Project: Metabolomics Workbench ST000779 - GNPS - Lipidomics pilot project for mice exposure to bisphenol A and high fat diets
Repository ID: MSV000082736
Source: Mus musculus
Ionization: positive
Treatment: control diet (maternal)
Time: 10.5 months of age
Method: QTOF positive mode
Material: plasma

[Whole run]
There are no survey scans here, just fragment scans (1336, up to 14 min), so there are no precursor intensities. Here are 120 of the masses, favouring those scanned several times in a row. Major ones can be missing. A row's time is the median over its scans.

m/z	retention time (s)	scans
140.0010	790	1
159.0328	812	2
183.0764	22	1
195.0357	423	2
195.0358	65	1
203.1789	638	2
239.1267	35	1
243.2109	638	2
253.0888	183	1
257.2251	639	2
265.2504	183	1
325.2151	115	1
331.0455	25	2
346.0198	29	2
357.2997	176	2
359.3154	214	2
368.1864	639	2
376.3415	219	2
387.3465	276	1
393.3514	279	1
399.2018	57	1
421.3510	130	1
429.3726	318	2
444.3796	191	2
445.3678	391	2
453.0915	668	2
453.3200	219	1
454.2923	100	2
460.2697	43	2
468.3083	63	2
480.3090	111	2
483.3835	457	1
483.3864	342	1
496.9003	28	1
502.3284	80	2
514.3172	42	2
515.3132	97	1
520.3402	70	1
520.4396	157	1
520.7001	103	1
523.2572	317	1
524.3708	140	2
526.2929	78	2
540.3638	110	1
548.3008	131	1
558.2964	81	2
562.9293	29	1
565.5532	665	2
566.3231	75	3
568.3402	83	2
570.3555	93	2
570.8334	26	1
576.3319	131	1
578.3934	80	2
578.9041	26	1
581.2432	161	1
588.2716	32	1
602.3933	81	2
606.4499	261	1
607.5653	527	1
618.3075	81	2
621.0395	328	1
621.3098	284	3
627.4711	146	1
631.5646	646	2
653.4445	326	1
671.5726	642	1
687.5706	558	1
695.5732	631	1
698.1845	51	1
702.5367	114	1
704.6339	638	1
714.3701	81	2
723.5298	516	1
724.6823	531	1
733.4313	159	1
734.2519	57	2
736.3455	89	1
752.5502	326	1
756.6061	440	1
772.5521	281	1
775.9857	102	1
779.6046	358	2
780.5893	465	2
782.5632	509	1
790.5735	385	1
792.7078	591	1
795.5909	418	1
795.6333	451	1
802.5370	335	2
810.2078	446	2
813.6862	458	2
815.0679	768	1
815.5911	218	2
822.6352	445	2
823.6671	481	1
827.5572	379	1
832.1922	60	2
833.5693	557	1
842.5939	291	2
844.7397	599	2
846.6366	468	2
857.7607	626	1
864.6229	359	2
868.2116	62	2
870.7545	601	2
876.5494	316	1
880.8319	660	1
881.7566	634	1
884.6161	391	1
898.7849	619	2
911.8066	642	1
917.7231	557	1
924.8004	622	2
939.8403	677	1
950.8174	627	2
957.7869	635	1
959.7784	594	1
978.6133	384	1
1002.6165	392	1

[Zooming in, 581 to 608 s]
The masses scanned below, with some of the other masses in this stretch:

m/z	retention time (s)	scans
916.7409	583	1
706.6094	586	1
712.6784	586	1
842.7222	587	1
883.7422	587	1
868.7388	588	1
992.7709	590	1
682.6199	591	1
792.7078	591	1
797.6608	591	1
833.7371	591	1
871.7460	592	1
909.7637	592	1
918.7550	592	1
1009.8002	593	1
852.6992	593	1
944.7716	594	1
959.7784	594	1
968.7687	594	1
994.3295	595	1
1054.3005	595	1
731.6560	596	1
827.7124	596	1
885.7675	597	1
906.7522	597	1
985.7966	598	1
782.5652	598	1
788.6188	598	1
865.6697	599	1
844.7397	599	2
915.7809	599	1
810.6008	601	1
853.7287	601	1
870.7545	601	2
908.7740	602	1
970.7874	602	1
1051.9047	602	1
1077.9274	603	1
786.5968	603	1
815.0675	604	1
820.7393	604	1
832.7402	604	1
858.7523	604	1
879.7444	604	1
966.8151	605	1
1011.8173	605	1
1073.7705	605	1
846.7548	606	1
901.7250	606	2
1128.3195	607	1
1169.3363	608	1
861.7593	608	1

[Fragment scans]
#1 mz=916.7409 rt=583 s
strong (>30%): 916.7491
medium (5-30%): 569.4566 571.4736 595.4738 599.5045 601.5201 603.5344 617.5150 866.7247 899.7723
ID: Level 4: C59H98NO6+.
Fragment ions: 569.4566 C37H61O4+; 571.4736 C37H63O4+; 595.4738 C39H63O4+; 599.5045 C39H67O4+; 601.5201 C39H69O4+; 603.5344 C39H71O4+; 617.5150 C39H69O5+; 866.7247 C55H96NO6+; 916.7491 precursor

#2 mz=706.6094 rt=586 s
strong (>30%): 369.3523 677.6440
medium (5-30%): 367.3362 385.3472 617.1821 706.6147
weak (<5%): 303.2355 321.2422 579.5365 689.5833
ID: Composition C47H80NO3+; not identified further. A better scan would help confirm this. Much of the strong signal is not assigned to this ion.

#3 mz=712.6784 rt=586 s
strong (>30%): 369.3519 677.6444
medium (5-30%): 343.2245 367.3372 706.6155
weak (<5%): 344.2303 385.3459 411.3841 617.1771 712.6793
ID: Losses from the precursor: H2O + NH3 to 677.6444. Candidate ion formulas, none certain: C44H90NO5+ 0.33.

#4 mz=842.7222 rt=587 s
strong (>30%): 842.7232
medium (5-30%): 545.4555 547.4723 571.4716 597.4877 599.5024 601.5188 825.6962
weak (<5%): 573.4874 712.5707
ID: Lipid: TG 50:5 (C53H92O6, [M+NH4]+). Sum composition; the individual chains are not resolved.
Fragment ions: 545.4555 C35H61O4+; 547.4723 C35H63O4+; 571.4716 C37H63O4+; 573.4874 C37H65O4+; 597.4877 C39H65O4+; 599.5024 C39H67O4+; 601.5188 C39H69O4+; 825.6962 C53H93O6+; 842.7232 precursor

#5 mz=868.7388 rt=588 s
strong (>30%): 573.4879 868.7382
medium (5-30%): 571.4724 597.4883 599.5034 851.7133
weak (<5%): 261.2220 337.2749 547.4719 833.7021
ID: Level 3: TG 52:6 | C55H94O6 | [M+NH4]+.
Fragment ions: 261.2220 C18H29O+; 337.2749 C21H37O3+; 547.4719 C35H63O4+; 571.4724 C37H63O4+; 573.4879 C37H65O4+; 597.4883 C39H65O4+; 599.5034 C39H67O4+; 833.7021 C55H93O5+; 851.7133 C55H95O6+; 868.7382 precursor

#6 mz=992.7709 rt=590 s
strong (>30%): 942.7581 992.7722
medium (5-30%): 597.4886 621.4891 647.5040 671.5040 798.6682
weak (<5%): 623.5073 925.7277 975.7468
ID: Composition C65H102NO6+; not identified further. Class: Glycerolipids.
Fragment ions: 597.4886 C39H65O4+; 621.4891 C41H65O4+; 647.5040 C43H67O4+; 671.5040 C45H67O4+; 798.6682 C58H86O+•; 942.7581 C61H100NO6+; 992.7722 precursor

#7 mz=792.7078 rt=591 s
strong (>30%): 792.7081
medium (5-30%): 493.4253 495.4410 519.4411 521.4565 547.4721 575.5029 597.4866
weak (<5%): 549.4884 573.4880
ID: Lipid: TG 46:2 (C49H90O6, [M+NH4]+). Sum composition; the individual chains are not resolved.
Fragment ions: 493.4253 C31H57O4+; 495.4410 C31H59O4+; 519.4411 C33H59O4+; 521.4565 C33H61O4+; 547.4721 C35H63O4+; 549.4884 C35H65O4+; 575.5029 C37H67O4+; 792.7081 precursor

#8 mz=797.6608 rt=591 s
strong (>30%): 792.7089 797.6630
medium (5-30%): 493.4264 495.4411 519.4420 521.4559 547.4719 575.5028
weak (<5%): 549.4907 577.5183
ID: Comes out with scan 7, and together they fit one molecule, C49H90O6, as [M+NH4]+ there and [M+Na]+ here. That would make the ion C49H90NaO6+.
Fragment ions: 549.4907 C35H65O4+; 797.6630 precursor

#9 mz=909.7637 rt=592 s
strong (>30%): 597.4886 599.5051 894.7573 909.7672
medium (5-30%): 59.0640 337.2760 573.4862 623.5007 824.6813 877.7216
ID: Ion formula probably C57H101N2O6+. This ion alone may not settle the call.
Fragment ions: 337.2760 C21H37O3+; 573.4862 C32H65N2O6+; 599.5051 C39H67O4+; 623.5007 C36H67N2O6+; 824.6813 C52H90NO6+; 877.7216 C56H95NO6+•; 909.7672 precursor

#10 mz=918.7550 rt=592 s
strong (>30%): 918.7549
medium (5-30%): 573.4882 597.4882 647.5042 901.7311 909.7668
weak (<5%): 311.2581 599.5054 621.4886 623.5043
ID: [M+NH4]+ of TG 56:9, C59H96O6 (rule-based lipid annotation). Sum composition; the individual chains are not resolved.
Fragment ions: 311.2581 C19H35O3+; 573.4882 C37H65O4+; 597.4882 C39H65O4+; 599.5054 C39H67O4+; 621.4886 C41H65O4+; 623.5043 C41H67O4+; 647.5042 C43H67O4+; 901.7311 C59H97O6+; 918.7549 precursor

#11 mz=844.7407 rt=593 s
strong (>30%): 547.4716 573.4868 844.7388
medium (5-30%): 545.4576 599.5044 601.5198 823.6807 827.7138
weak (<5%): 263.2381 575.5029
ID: [M+NH4]+ of TG 50:4, C53H94O6 (rule-based lipid annotation).
Fragment ions: 545.4576 C35H61O4+; 547.4716 C35H63O4+; 573.4868 C37H65O4+; 599.5044 C39H67O4+; 601.5198 C39H69O4+; 827.7138 C53H95O6+; 844.7388 precursor

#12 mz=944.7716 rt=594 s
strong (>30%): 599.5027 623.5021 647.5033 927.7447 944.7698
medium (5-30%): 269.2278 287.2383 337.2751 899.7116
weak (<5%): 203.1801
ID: [M+NH4]+ of TG 58:10, C61H98O6 (rule-based lipid annotation). Only the total of carbons and double bonds is known.
Fragment ions: 203.1801 C15H23+; 269.2278 C20H29+; 287.2383 C20H31O+; 337.2751 C21H37O3+; 599.5027 C39H67O4+; 623.5021 C41H67O4+; 647.5033 C43H67O4+; 899.7116 C59H95O6+; 927.7447 C61H99O6+; 944.7698 precursor

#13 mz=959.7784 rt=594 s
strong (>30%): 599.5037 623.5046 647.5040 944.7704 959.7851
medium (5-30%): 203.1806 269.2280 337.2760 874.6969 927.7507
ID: Ion formula probably C61H103N2O6+. This ion alone may not settle the call.
Fragment ions: 203.1806 C15H23+; 269.2280 C20H29+; 337.2760 C21H37O3+; 874.6969 C56H92NO6+; 959.7851 precursor

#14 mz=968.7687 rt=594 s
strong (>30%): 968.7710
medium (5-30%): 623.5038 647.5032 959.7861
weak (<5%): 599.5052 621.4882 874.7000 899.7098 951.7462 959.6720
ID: Level 3: TG 60:12 | C63H98O6 | [M+NH4]+. Only the total of carbons and double bonds is known.
Fragment ions: 599.5052 C39H67O4+; 621.4882 C41H65O4+; 623.5038 C41H67O4+; 647.5032 C43H67O4+; 951.7462 C63H99O6+; 968.7710 precursor

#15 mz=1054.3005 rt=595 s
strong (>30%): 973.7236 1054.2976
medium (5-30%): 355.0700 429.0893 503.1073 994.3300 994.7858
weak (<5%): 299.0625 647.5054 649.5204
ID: Reads as siloxane background ion. A better scan would help confirm this.

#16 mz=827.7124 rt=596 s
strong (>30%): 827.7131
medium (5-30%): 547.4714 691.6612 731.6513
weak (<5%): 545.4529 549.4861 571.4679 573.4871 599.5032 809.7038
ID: Appears at about the same time as scan 11, and together they fit one molecule, C53H94O6, as [M+NH4]+ there and [M+H]+ here. The ion is then C53H95O6+.
Fragment ions: 547.4714 C35H63O4+; 573.4871 C37H65O4+; 599.5032 C39H67O4+; 691.6612 C45H87O4+; 809.7038 C53H93O5+; 827.7131 precursor

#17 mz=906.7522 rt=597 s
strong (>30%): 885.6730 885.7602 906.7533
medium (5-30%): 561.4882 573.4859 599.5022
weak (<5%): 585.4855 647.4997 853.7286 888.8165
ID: Composition C58H100NO6+; not identified further. Much of the strong signal is not assigned to this ion.

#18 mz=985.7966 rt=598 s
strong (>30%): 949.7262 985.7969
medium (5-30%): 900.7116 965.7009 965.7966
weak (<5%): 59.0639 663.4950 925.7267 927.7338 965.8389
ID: Ion formula probably C63H105N2O6+. This ion alone may not settle the call. Much of the strong signal is not assigned to this ion.

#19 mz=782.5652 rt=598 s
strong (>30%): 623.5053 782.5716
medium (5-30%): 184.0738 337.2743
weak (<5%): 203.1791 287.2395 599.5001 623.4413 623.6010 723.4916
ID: A weak lead: PC 36:4, C44H80NO8P, [M+H]+. A better scan would help confirm this.
Fragment ions: 184.0738 C5H15NO4P+; 337.2743 C21H37O3+; 782.5716 precursor

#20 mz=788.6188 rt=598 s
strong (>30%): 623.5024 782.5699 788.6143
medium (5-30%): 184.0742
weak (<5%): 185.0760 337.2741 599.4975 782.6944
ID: Composition C44H87NO8P+; not identified further.

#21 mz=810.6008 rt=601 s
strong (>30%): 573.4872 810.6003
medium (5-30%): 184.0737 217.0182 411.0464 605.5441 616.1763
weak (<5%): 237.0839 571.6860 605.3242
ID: Likely the lipid PC 36:1 (C44H86NO8P, [M+Na]+). This ion alone may not settle the call.

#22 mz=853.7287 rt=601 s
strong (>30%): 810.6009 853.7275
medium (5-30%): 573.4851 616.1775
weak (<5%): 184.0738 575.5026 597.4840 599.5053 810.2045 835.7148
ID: Ion formula probably C55H97O6+.

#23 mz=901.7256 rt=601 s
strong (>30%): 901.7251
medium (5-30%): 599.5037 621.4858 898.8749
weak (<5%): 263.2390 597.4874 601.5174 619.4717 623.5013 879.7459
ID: Ion formula probably C57H98NaO6+.
Fragment ions: 263.2390 C18H31O+; 601.5174 C37H70NaO4+; 621.4858 C39H66NaO4+; 623.5013 C39H68NaO4+; 901.7251 precursor

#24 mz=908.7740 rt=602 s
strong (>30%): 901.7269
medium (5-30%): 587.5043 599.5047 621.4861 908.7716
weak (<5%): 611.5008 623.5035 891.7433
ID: Composition C58H102NO6+; not identified further. Much of the strong signal is not assigned to this ion.

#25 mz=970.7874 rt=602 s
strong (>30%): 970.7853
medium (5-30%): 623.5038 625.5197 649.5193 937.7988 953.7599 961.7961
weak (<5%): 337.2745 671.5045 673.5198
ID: [M+NH4]+ of TG 60:11, C63H100O6 (rule-based lipid annotation). Sum composition; the individual chains are not resolved.
Fragment ions: 337.2745 C21H37O3+; 623.5038 C41H67O4+; 625.5197 C41H69O4+; 649.5193 C43H69O4+; 671.5045 C45H67O4+; 673.5198 C45H69O4+; 953.7599 C63H101O6+; 970.7853 precursor

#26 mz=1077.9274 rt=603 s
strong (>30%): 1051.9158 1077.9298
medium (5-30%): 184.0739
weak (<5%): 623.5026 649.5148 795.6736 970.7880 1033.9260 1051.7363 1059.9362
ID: A weak lead: SM 60:4;O3, C65H125N2O7P, [M+H]+.
Fragment ions: 184.0739 C5H15NO4P+; 795.6736 C47H92N2O5P+; 1051.9158 C63H124N2O7P+; 1077.9298 precursor

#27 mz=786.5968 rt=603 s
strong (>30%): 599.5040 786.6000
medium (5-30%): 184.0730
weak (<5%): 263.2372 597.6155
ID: Ion formula probably C44H85NO8P+. A better scan would help confirm this.
Fragment ions: 184.0730 C5H15NO4P+; 786.6000 precursor

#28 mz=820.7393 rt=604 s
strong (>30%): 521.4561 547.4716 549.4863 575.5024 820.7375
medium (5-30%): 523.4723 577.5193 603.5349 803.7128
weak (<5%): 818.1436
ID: Level 3: TG 48:2 | C51H94O6 | [M+NH4]+.
Fragment ions: 521.4561 C33H61O4+; 523.4723 C33H63O4+; 547.4716 C35H63O4+; 575.5024 C37H67O4+; 577.5193 C37H69O4+; 603.5349 C39H71O4+; 803.7128 C51H95O6+; 820.7375 precursor

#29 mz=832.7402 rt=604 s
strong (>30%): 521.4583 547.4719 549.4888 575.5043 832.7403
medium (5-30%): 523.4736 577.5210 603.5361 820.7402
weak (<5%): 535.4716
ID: Level 3: TG 49:3 | C52H94O6 | [M+NH4]+. Sum composition; the individual chains are not resolved.
Fragment ions: 521.4583 C33H61O4+; 523.4736 C33H63O4+; 547.4719 C35H63O4+; 549.4888 C35H65O4+; 575.5043 C37H67O4+; 577.5210 C37H69O4+; 603.5361 C39H71O4+; 832.7403 precursor

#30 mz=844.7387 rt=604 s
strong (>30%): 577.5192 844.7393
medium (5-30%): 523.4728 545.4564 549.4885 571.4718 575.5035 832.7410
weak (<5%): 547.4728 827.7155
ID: [M+NH4]+ of TG 50:4, C53H94O6 (rule-based lipid annotation).
Fragment ions: 523.4728 C33H63O4+; 545.4564 C35H61O4+; 547.4728 C35H63O4+; 549.4885 C35H65O4+; 571.4718 C37H63O4+; 575.5035 C37H67O4+; 577.5192 C37H69O4+; 827.7155 C53H95O6+; 844.7393 precursor

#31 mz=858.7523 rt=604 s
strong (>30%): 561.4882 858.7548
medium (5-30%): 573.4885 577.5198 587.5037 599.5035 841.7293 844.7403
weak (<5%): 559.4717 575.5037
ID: Composition C54H100NO6+; not identified further.
Fragment ions: 559.4717 C36H63O4+; 561.4882 C36H65O4+; 573.4885 C37H65O4+; 575.5037 C37H67O4+; 577.5198 C37H69O4+; 587.5037 C38H67O4+; 599.5035 C39H67O4+; 841.7293 C54H97O6+; 844.7403 C53H98NO6+; 858.7548 precursor

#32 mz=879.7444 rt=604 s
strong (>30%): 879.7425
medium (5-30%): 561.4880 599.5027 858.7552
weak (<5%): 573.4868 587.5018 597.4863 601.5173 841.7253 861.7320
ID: Ion formula probably C57H99O6+. Class: Glycerolipids.
Fragment ions: 561.4880 C36H65O4+; 573.4868 C37H65O4+; 597.4863 C39H65O4+; 599.5027 C39H67O4+; 861.7320 C57H97O5+; 879.7425 precursor

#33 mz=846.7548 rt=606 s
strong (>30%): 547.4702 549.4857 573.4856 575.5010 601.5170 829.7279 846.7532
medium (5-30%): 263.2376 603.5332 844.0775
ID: [M+NH4]+ of TG 50:3, C53H96O6 (rule-based lipid annotation).
Fragment ions: 263.2376 C18H31O+; 603.5332 C39H71O4+; 829.7279 C53H97O6+; 846.7532 precursor

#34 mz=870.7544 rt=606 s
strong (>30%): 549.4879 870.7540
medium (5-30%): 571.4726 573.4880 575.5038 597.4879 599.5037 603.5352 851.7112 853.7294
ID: Level 3: TG 52:5 | C55H96O6 | [M+NH4]+. Only the total of carbons and double bonds is known.
Fragment ions: 549.4879 C35H65O4+; 571.4726 C37H63O4+; 573.4880 C37H65O4+; 575.5038 C37H67O4+; 597.4879 C39H65O4+; 599.5037 C39H67O4+; 603.5352 C39H71O4+; 853.7294 C55H97O6+; 870.7540 precursor

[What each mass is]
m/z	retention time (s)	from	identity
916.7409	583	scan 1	C59H98NO6+
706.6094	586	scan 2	probably C47H80NO3+ (the spectrum may be mixed)
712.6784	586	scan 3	unknown
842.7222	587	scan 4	TG 50:5, C53H92O6 [M+NH4]+
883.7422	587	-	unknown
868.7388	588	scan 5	TG 52:6, C55H94O6 [M+NH4]+
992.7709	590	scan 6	C65H102NO6+
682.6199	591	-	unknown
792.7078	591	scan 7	TG 46:2, C49H90O6 [M+NH4]+
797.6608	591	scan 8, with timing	probably [M+Na]+ of the molecule that gives 792.7078 (TG 46:2)
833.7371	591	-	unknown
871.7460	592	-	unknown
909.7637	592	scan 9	tentatively C57H101N2O6+
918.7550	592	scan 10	TG 56:9, C59H96O6 [M+NH4]+
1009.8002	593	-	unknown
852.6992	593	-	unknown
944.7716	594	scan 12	TG 58:10, C61H98O6 [M+NH4]+
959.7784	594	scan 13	tentatively C61H103N2O6+
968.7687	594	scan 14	TG 60:12, C63H98O6 [M+NH4]+
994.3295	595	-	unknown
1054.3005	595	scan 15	probably a siloxane background ion
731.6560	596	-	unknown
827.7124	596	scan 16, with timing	probably [M+H]+ of the molecule that gives 844.7397 (TG 50:4)
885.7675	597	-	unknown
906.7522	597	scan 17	probably C58H100NO6+ (the spectrum may be mixed)
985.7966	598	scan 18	tentatively C63H105N2O6+ (the spectrum may be mixed)
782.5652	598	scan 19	tentatively PC 36:4, C44H80NO8P [M+H]+
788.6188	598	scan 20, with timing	probably [M+H]+ of the molecule that gives 810.6008 (likely PC 36:1)
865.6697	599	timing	probably [M+K]+ of the molecule that gives 844.7397 (TG 50:4)
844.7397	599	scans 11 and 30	TG 50:4, C53H94O6 [M+NH4]+
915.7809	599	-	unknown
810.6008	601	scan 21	likely PC 36:1, C44H86NO8P [M+Na]+
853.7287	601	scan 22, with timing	probably [M+H]+ of the molecule that gives 870.7545 (TG 52:5)
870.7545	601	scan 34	TG 52:5, C55H96O6 [M+NH4]+
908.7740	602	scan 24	probably C58H102NO6+ (the spectrum may be mixed)
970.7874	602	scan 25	TG 60:11, C63H100O6 [M+NH4]+
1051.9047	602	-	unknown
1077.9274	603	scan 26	tentatively SM 60:4;O3, C65H125N2O7P [M+H]+
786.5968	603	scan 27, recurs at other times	tentatively C44H85NO8P+ (perhaps background, or a peak's tail)
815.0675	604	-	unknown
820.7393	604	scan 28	TG 48:2, C51H94O6 [M+NH4]+
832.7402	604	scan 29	TG 49:3, C52H94O6 [M+NH4]+
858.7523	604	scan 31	C54H100NO6+
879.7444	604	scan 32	tentatively C57H99O6+
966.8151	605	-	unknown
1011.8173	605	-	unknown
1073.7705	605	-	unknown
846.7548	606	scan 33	TG 50:3, C53H96O6 [M+NH4]+
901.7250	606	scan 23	tentatively C57H98NaO6+
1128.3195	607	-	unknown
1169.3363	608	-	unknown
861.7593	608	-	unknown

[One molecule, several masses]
- At 591 s, 2 masses probably come from one molecule, TG 46:2 (C49H90O6): 792.7078 [M+NH4]+ and 797.6608 [M+Na]+.
- At 599 s, 3 masses probably come from one molecule, TG 50:4 (C53H94O6): 844.7397 [M+NH4]+, 827.7124 [M+H]+ and 865.6697 [M+K]+.
- At 601 s, 2 masses probably come from one molecule, likely PC 36:1 (C44H86NO8P): 810.6008 [M+Na]+ and 788.6188 [M+H]+.
- At 601 s, 2 masses probably come from one molecule, TG 52:5 (C55H96O6): 870.7545 [M+NH4]+ and 853.7287 [M+H]+.